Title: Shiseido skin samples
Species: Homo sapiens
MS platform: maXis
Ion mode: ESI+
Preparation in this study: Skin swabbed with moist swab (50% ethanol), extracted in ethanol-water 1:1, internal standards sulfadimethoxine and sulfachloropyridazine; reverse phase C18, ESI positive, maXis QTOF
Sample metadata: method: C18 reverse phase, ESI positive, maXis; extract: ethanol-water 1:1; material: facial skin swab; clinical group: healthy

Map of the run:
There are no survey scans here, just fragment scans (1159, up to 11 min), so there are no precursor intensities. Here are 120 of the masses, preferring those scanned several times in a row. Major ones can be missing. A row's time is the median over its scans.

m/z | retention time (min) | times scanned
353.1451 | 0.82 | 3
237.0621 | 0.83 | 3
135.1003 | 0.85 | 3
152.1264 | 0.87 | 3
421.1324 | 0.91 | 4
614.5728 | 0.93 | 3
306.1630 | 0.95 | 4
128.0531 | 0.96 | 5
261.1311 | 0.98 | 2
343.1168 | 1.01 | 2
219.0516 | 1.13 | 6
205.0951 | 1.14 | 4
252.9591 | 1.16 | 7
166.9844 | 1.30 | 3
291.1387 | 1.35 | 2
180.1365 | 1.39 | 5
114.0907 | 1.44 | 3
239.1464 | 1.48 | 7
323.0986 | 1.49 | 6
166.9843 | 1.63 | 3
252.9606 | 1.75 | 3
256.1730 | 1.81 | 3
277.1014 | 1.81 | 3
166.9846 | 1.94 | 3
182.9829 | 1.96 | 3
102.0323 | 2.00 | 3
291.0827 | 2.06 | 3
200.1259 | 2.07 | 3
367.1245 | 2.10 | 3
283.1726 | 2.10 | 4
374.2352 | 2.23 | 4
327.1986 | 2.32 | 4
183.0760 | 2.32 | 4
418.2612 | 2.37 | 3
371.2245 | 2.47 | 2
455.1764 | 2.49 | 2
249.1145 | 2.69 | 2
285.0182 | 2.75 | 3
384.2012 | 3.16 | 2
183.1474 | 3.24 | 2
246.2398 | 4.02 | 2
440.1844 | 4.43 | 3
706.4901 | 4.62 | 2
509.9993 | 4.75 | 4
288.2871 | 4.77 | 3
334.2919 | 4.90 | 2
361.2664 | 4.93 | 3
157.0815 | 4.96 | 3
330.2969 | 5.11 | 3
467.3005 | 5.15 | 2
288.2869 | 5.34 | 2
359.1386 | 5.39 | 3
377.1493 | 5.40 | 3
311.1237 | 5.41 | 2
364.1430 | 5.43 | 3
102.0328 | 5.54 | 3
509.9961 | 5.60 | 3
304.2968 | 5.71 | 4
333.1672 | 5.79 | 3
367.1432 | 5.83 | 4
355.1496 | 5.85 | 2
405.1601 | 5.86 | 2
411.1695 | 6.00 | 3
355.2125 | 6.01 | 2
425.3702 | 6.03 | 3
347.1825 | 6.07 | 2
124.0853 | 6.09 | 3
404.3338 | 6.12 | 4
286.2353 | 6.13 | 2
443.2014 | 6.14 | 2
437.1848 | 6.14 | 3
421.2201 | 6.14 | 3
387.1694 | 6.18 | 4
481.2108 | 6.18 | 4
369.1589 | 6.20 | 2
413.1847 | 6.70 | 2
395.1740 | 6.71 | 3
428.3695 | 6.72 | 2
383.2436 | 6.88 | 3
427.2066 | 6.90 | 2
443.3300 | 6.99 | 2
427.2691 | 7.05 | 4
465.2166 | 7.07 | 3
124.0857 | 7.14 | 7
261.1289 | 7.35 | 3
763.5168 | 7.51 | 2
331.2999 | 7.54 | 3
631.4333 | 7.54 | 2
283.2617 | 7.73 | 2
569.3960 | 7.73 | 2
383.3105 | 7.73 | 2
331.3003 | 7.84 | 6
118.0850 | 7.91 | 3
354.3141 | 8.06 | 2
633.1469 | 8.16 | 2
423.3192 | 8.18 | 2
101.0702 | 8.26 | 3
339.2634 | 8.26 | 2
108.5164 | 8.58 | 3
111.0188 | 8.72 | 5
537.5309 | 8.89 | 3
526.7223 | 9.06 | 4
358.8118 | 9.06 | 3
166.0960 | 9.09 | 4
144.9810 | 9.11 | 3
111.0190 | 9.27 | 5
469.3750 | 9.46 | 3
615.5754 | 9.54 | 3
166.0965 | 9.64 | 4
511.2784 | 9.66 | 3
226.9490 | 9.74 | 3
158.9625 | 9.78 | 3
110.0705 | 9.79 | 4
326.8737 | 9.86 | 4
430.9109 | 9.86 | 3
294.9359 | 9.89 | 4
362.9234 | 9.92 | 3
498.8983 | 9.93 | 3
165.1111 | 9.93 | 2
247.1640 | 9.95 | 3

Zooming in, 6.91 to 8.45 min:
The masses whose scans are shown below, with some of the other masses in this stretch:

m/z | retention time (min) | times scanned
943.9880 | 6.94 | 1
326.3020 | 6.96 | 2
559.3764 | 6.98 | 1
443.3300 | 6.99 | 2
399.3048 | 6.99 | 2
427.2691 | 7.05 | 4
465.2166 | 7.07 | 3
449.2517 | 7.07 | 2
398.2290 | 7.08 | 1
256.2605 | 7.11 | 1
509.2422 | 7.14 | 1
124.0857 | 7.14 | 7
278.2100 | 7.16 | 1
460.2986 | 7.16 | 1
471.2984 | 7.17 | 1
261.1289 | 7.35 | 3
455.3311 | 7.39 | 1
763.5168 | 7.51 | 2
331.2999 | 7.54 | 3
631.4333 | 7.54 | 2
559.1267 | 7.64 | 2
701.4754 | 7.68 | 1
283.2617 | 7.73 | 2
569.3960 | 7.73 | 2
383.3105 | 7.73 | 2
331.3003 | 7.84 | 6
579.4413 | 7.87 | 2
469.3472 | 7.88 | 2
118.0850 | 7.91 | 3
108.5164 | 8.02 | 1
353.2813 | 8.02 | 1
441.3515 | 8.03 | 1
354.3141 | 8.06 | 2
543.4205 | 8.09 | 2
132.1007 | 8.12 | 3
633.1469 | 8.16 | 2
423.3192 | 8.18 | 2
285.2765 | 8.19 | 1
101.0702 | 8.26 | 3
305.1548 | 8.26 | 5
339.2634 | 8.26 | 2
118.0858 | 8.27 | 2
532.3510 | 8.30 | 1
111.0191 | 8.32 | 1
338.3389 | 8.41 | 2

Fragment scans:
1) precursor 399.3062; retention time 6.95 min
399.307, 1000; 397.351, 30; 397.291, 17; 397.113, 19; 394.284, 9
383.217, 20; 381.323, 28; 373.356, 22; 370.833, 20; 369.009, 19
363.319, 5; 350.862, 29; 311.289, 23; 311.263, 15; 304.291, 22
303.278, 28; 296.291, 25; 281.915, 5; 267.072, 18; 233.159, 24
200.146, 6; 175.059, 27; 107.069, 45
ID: Best ion formula, uncertain: C21H44NaO5+. This ion alone may not settle the call.

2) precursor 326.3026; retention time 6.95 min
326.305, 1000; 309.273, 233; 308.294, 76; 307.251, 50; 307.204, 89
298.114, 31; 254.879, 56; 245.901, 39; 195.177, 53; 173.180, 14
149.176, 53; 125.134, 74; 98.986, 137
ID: Best ion formula, uncertain: C20H40NO2+. A better scan would help confirm this.

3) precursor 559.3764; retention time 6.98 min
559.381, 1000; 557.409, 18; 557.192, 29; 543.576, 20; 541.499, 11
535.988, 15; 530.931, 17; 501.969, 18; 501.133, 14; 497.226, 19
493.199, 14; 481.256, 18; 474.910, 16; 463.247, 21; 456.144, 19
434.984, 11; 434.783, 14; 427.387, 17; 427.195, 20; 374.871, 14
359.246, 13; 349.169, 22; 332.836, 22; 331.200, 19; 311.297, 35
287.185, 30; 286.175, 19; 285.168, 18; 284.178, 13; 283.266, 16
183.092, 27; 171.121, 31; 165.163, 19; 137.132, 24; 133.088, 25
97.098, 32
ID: Best ion formula, uncertain: C28H56NaO9+. This ion alone may not settle the call.

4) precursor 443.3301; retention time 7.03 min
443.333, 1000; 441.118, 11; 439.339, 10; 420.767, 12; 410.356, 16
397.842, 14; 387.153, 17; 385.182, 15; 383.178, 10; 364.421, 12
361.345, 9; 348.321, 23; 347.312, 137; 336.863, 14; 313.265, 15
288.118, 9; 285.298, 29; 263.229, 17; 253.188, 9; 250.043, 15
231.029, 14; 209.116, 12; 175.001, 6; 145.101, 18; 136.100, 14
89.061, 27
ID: Best ion formula, uncertain: C23H48NaO6+. This ion alone may not settle the call.

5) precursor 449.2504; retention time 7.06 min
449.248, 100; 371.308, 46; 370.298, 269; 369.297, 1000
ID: Ion C20H42NaO7S+, likely [M+Na]+ of C20H42O7S; structure open. A better scan would help confirm this. (p = 0.74).
Assigned peaks:
- 369.297 C20H42NaO4+
Possible structures for C20H42O7S [M+Na]+ (probability):
- 2-[2-(2-tetradecoxyethoxy)ethoxy]ethyl hydrogen sulfate, CCCCCCCCCCCCCCOCCOCCOCCOS(=O)(=O)O 39%
- 1-[2-(2-dodecoxyethoxy)ethoxy]butan-2-yl hydrogen sulfate, CCCCCCCCCCCCOCCOCCOCC(CC)OS(=O)(=O)O 3%
- something else 58%

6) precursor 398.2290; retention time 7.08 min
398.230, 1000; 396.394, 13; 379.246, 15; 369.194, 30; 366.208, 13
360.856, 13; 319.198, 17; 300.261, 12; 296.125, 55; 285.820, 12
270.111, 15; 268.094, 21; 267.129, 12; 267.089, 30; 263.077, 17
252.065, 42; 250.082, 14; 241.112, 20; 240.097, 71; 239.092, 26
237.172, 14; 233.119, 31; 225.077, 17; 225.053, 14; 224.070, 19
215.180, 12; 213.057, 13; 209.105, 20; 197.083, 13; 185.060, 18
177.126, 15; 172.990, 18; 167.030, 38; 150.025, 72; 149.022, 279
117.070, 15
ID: Tentatively Diethylamino hydroxybenzoyl hexyl benzoate, CCCCCCOC(=O)c1ccccc1C(=O)c1ccc(N(CC)CC)cc1O (C24H31NO4, [M+H]+). (p = 0.56).
Assigned peaks:
- 117.070 C9H9+
- 149.022 C8H5O3+
- 177.126 C12H17O+
- 185.060 C12H9O2+
- 197.083 C10H13O4+
- 215.180 C16H23+
- 224.070 C14H10NO2+
- 225.053 C14H9O3+
- 233.119 C14H17O3+
- 270.111 C16H16NO3+
- 296.125 C18H18NO3+
- 366.208 C23H28NO3+
- 398.230 precursor
Possible structures for C24H31NO4 [M+H]+ (probability):
- Diethylamino hydroxybenzoyl hexyl benzoate, CCCCCCOC(=O)c1ccccc1C(=O)c1ccc(N(CC)CC)cc1O 56%
- hexyl 2-[3-(diethylamino)-2-hydroxybenzoyl]benzoate, CCCCCCOC(=O)c1ccccc1C(=O)c1cccc(N(CC)CC)c1O 3%
- something else 41%

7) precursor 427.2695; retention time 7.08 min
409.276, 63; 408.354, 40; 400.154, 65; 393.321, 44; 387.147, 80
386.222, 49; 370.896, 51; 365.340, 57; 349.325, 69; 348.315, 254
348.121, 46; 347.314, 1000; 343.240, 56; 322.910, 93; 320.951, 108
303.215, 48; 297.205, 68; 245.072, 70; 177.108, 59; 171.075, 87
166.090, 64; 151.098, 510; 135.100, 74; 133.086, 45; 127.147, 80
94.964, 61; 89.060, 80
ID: Comes out with scan 5, and together they fit one molecule, C20H42O7S, as [M+Na]+ there and [M+H]+ here. [M+H]+ of C20H42O7S; a weak lead is 2-[2-(2-tetradecoxyethoxy)ethoxy]ethyl hydrogen sulfate, CCCCCCCCCCCCCCOCCOCCOCCOS(=O)(=O)O or something close to it. A better scan would help confirm this. (p = 0.58).
Assigned peaks:
- 89.060 C4H9O2+
- 127.147 C9H19+
- 133.086 C6H13O3+
- 135.100 C6H15O3+
- 151.098 C6H15O4+
- 245.072 C7H17O7S+
- 297.205 C17H29O4+
- 303.215 C16H31O5+
- 347.314 C20H43O4+

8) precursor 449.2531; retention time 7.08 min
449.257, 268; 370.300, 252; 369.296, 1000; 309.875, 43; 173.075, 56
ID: Comes out with scan 7, and the two masses fit one molecule, C20H42O7S, as [M+H]+ there and [M+Na]+ here. The ion is then C20H42NaO7S+.
Assigned peaks:
- 369.296 C20H42NaO4+
- 449.257 precursor
Possible structures for C20H42O7S [M+Na]+ (probability):
- 2-[2-(2-tetradecoxyethoxy)ethoxy]ethyl hydrogen sulfate, CCCCCCCCCCCCCCOCCOCCOCCOS(=O)(=O)O 39%
- 1-[2-(2-dodecoxyethoxy)ethoxy]butan-2-yl hydrogen sulfate, CCCCCCCCCCCCOCCOCCOCC(CC)OS(=O)(=O)O 3%
- something else 58%

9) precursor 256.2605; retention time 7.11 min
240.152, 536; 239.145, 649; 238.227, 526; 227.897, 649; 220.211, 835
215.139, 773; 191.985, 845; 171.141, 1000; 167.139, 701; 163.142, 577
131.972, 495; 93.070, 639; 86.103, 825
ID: Best ion formula, uncertain: C16H34NO+. A better scan would help confirm this. Some main peaks are unassigned, so the spectrum may be mixed.

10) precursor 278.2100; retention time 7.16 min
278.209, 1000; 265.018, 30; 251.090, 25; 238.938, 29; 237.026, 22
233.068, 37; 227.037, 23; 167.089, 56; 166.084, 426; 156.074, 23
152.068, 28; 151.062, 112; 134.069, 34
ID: Ion formula C17H28NO2+; adduct and structure open. A better scan would help confirm this.

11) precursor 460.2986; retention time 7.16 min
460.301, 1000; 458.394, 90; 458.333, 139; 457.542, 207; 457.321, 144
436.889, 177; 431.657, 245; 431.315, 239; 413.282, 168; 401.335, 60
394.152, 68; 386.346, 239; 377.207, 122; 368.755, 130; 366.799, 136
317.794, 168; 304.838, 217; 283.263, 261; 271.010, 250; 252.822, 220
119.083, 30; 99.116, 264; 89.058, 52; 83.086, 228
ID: Low-mass fragments fit 99.116 C7H15+, 83.086 C6H11+.

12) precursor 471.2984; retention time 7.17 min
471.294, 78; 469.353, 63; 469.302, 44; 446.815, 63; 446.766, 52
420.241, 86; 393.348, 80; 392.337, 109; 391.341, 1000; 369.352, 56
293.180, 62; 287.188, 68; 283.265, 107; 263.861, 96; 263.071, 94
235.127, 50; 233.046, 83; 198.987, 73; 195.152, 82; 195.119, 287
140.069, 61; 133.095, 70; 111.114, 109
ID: [M+H]+ of C22H46O8S; a weak lead is CCCCCCCCCCCCCCOCCOCCOCCOCCOS(=O)(=O)O or something close to it. A better scan would help confirm this. (p = 0.62).
Assigned peaks:
- 195.119 C12H19S+
- 283.265 C18H35O2+
- 293.180 C14H29O4S+
- 391.341 C22H47O5+
- 471.294 precursor

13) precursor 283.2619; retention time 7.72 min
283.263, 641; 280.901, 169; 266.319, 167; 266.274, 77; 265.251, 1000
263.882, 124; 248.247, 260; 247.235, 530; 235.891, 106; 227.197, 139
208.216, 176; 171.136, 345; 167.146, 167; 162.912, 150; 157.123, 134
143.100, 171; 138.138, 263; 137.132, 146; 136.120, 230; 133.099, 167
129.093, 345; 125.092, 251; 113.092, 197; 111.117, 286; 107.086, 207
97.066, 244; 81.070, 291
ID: Ion C18H35O2+, likely [M+H]+ of C18H34O2; structure open. Some main peaks are unassigned, so the spectrum may be mixed.

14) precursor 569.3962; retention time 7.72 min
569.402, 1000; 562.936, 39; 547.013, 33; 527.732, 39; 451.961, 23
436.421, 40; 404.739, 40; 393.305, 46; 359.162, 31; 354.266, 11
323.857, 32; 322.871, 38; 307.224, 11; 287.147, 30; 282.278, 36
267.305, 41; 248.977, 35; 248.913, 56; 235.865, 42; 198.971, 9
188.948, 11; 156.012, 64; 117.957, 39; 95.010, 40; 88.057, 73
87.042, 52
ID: Best ion formula, uncertain: C30H58NaO8+. This ion alone may not settle the call.

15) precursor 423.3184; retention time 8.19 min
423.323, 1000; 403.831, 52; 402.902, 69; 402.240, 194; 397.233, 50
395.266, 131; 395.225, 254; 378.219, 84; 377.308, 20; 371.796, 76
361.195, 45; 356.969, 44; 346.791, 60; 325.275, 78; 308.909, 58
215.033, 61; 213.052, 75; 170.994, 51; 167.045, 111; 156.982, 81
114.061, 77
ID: Best ion formula, uncertain: C27H44NaO2+. This ion alone may not settle the call.

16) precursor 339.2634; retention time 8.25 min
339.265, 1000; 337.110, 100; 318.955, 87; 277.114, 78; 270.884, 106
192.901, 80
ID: Best ion formula, uncertain: C22H36NaO+. This ion alone may not settle the call.

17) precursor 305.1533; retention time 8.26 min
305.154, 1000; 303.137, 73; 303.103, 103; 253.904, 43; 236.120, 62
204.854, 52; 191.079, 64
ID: Best ion formula, uncertain: C16H22ClN4+.

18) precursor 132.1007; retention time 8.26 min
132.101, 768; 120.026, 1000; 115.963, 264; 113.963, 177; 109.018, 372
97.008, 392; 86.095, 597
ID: Ion formula C6H14NO2+; adduct and structure open. A better scan would help confirm this. Some main peaks are unassigned, so the spectrum may be mixed.

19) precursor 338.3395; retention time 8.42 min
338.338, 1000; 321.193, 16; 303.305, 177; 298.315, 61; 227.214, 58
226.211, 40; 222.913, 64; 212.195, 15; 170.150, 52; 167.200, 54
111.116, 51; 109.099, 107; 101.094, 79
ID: Ion formula C22H44NO+; adduct and structure open. A better scan would help confirm this.

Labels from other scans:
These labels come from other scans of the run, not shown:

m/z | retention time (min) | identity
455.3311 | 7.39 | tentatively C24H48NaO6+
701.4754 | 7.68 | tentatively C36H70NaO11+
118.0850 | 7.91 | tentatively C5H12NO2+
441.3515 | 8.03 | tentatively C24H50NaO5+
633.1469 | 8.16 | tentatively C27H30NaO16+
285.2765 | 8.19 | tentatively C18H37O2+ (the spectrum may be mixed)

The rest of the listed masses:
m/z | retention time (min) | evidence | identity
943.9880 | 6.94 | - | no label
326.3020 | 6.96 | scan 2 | tentatively C20H40NO2+
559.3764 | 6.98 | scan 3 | tentatively C28H56NaO9+
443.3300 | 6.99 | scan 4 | tentatively C23H48NaO6+
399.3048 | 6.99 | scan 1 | tentatively C21H44NaO5+
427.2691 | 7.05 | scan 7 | tentatively 2-[2-(2-tetradecoxyethoxy)ethoxy]ethyl hydrogen sulfate or an isomer, C20H42O7S [M+H]+, usually a lab contaminant
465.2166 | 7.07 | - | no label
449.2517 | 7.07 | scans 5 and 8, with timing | probably [M+Na]+ of the molecule that gives 427.2691 (C20H42O7S), usually a lab contaminant
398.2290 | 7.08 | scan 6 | tentatively Diethylamino hydroxybenzoyl hexyl benzoate, C24H31NO4 [M+H]+
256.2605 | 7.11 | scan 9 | tentatively C16H34NO+ (the spectrum may be mixed)
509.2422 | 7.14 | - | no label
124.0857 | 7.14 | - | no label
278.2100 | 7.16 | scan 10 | probably C17H28NO2+
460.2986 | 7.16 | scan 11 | no label
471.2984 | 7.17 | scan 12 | tentatively CCCCCCCCCCCCCCOCCOCCOCCOCCOS(=O)(=O)O or an isomer, C22H46O8S [M+H]+, usually a lab contaminant
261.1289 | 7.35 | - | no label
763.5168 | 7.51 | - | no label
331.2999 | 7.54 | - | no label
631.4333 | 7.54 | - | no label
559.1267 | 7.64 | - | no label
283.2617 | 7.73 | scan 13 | probably C18H34O2 [M+H]+ (the spectrum may be mixed)
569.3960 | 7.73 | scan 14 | tentatively C30H58NaO8+
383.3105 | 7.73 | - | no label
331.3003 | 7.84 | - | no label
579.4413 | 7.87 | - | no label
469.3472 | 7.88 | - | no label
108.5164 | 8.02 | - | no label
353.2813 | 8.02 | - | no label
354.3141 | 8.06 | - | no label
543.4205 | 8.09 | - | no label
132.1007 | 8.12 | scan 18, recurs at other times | probably C6H14NO2+ (the spectrum may be mixed) (perhaps background, or a peak's tail)
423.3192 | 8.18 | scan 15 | tentatively C27H44NaO2+
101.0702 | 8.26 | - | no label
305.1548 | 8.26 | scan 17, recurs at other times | tentatively C16H22ClN4+ (perhaps background, or a peak's tail)
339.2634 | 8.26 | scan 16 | tentatively C22H36NaO+
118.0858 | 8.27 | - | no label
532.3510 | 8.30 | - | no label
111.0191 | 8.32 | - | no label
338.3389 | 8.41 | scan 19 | probably C22H44NO+

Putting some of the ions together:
- At 7.05 min, 2 masses probably come from one molecule, tentatively 2-[2-(2-tetradecoxyethoxy)ethoxy]ethyl hydrogen sulfate or an isomer (C20H42O7S), usually a lab contaminant: 427.2691 [M+H]+ and 449.2517 [M+Na]+.